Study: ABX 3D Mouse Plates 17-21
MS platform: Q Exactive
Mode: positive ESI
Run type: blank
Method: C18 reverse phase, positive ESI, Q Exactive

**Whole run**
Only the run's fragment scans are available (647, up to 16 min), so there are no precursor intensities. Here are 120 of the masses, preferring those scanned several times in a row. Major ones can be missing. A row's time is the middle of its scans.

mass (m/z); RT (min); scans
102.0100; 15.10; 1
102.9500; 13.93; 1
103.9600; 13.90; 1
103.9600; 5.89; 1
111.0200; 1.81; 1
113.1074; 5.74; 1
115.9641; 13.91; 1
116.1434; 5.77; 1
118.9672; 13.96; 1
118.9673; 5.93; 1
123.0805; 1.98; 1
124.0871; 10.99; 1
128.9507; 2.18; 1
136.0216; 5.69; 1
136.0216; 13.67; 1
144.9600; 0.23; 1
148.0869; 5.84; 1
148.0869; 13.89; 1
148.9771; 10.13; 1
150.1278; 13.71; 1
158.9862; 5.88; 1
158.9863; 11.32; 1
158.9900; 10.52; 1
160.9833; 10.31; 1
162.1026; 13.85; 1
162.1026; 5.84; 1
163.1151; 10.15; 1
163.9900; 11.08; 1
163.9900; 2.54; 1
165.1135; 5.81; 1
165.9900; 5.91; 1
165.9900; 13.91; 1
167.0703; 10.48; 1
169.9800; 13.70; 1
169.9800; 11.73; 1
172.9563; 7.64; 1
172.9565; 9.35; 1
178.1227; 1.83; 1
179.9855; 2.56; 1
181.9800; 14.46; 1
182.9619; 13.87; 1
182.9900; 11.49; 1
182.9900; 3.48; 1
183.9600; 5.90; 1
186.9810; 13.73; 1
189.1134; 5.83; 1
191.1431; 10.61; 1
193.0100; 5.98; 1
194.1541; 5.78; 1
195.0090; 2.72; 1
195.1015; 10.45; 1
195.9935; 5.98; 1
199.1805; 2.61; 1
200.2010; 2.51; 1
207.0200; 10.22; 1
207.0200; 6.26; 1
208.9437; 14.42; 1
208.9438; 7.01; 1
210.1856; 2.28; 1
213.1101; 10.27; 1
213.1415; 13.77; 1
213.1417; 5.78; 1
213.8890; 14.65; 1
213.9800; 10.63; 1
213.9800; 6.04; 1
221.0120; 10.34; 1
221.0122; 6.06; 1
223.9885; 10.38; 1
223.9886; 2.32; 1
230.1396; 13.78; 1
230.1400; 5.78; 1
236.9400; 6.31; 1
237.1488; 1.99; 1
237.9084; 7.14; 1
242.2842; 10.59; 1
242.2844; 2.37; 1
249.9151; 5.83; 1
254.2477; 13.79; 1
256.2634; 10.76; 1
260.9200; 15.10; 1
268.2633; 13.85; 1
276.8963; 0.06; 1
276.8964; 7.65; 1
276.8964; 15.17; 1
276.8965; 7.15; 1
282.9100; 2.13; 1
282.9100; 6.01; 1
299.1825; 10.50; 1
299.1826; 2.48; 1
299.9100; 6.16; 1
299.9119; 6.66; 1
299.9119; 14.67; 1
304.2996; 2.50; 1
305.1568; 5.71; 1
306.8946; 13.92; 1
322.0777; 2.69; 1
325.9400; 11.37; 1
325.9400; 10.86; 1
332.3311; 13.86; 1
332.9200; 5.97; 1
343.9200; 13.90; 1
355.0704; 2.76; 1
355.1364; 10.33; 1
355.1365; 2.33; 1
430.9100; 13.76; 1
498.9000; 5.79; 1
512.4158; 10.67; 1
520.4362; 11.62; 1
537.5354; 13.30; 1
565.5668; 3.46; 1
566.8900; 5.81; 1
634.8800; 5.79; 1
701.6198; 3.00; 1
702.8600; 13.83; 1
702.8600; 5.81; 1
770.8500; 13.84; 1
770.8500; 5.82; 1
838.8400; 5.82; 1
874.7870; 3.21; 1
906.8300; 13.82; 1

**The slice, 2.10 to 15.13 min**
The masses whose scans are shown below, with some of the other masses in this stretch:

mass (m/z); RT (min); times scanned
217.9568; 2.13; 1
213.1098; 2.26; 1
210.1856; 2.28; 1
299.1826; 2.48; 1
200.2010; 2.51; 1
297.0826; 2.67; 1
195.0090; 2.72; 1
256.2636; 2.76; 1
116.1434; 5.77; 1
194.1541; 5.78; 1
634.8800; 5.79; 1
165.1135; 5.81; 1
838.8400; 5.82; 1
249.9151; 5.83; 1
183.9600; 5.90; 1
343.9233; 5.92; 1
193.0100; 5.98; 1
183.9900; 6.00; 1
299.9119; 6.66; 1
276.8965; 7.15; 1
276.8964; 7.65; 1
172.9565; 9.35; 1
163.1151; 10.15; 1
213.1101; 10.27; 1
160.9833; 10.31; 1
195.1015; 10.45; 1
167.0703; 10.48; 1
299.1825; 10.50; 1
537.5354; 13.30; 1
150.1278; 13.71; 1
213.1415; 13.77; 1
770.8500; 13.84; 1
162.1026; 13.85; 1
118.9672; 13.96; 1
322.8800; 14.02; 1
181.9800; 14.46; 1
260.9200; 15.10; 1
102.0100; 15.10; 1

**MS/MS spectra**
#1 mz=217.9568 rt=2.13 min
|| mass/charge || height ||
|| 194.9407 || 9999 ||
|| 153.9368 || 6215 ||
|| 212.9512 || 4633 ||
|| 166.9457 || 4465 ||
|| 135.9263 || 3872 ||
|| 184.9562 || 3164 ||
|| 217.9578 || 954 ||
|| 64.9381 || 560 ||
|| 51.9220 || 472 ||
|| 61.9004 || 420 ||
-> Reads as inorganic or metal-containing ion.

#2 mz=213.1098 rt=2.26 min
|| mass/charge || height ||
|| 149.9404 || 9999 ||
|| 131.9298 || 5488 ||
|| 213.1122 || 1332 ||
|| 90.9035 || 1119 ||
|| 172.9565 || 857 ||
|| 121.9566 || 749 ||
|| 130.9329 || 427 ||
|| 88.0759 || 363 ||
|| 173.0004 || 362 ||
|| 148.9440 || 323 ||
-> Reads as inorganic or metal-containing ion.

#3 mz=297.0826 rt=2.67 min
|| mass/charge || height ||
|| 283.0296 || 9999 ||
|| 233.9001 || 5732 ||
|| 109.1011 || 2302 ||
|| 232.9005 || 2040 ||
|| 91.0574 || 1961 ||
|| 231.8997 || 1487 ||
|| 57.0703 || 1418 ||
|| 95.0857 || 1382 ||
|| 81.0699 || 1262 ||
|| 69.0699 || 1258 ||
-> Reads as metal adduct ion. A better scan would help confirm this.

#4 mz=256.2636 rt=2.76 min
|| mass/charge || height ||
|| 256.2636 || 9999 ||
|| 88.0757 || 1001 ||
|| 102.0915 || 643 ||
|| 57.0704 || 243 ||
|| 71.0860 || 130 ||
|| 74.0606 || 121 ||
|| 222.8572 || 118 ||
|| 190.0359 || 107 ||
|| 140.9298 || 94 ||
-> Likely Palmitamide, CCCCCCCCCCCCCCCC(N)=O or a close isomer (C16H33NO, [M+H]+). Likely class: Fatty Acyls.
Structure candidates for C16H33NO [M+H]+, most likely first:
- 0.42 Palmitamide, CCCCCCCCCCCCCCCC(N)=O
- 0.58 not listed
Peak assignments:
- 57.0704 C4H9+
- 71.0860 C5H11+
- 74.0606 C3H8NO+
- 88.0757 C4H10NO+
- 102.0915 C5H12NO+
- 256.2636 C16H34NO+ precursor

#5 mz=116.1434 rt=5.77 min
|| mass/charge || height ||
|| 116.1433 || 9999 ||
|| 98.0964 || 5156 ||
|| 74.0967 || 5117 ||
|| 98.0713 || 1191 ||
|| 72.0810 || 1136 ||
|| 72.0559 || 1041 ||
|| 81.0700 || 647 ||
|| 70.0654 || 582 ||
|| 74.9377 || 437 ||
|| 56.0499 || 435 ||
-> Likely formula C7H17N ([M+H]+, ion C7H18N+).

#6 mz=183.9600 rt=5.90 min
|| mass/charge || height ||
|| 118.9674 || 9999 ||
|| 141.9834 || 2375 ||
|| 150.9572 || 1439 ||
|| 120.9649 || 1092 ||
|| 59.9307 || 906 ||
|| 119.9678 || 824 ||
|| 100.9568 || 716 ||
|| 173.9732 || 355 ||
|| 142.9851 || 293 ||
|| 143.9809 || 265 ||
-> Reads as inorganic or metal-containing ion.

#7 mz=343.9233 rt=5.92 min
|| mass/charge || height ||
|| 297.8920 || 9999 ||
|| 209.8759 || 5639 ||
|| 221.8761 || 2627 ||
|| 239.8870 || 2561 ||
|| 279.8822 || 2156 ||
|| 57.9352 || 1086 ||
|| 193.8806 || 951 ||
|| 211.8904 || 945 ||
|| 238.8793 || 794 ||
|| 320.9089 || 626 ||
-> Reads as inorganic or metal-containing ion.

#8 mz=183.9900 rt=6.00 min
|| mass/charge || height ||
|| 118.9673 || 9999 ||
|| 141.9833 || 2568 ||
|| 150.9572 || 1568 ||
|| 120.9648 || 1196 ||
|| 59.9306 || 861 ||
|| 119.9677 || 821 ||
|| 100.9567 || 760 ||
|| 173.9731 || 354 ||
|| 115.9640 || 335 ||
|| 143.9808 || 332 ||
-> Reads as inorganic or metal-containing ion.

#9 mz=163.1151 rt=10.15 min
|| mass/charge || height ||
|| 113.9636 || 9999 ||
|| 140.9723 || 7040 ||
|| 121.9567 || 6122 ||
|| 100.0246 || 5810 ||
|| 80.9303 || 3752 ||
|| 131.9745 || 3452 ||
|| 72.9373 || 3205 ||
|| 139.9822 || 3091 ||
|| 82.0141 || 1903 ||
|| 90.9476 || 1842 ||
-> Tentative composition C8H19OS+. The call may need more than this one scan. Much of the strong signal is not assigned to this ion.

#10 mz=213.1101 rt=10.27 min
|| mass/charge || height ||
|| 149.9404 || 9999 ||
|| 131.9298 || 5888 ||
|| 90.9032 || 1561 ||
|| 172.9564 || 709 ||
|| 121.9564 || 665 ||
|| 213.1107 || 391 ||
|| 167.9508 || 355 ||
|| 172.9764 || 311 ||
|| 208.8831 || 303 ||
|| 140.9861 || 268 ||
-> Reads as inorganic or metal-containing ion.

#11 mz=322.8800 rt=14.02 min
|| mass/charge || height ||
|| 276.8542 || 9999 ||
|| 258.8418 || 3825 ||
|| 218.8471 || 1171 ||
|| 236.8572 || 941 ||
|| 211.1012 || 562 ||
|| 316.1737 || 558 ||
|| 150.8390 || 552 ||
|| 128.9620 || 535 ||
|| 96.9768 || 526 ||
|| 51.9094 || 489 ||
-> Reads as inorganic or metal-containing ion.

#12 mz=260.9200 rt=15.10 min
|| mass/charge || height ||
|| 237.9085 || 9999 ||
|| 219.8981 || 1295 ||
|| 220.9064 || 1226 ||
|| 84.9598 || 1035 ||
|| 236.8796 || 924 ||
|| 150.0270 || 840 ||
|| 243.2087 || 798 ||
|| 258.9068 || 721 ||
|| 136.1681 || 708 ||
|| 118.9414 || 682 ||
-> Reads as inorganic or metal-containing ion.

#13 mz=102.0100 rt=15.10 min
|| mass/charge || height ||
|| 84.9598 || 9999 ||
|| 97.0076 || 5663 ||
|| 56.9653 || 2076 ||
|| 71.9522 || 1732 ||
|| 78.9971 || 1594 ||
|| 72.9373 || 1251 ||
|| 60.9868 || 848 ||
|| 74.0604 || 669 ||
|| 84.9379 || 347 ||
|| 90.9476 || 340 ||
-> Likely calcium adduct ion: CaCH6N2O+.

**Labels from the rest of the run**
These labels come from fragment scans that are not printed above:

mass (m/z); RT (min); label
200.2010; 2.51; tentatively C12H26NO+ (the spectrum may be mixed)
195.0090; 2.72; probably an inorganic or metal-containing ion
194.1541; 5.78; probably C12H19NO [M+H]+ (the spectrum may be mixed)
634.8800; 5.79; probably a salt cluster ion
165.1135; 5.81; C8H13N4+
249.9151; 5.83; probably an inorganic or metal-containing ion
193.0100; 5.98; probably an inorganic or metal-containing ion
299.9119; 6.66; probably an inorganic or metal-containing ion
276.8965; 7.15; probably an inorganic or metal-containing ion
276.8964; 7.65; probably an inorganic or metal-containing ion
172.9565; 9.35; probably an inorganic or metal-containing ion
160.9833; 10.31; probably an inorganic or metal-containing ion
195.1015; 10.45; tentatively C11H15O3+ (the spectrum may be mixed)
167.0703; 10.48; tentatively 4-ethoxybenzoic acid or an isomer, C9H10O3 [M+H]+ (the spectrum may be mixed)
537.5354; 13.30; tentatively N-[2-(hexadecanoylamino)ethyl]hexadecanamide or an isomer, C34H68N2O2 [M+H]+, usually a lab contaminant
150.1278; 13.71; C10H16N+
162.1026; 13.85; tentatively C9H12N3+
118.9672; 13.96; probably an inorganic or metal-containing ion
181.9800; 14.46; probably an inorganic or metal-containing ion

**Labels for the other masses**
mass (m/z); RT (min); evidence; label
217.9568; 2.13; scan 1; probably an inorganic or metal-containing ion
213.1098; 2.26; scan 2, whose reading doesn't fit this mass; no label
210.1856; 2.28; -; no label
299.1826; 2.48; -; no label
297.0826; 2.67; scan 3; probably a metal adduct ion
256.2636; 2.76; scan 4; likely Palmitamide or an isomer, C16H33NO [M+H]+, usually a lab contaminant
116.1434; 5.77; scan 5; probably C7H17N [M+H]+
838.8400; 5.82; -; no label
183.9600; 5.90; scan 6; probably an inorganic or metal-containing ion
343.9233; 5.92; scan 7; probably an inorganic or metal-containing ion
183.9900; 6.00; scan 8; probably an inorganic or metal-containing ion
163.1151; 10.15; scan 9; tentatively C8H19OS+ (the spectrum may be mixed)
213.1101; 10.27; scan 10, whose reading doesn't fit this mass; no label
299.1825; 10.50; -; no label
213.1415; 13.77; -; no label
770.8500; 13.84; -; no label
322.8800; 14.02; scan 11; probably an inorganic or metal-containing ion
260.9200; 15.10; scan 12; probably an inorganic or metal-containing ion
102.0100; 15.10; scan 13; probably a calcium adduct ion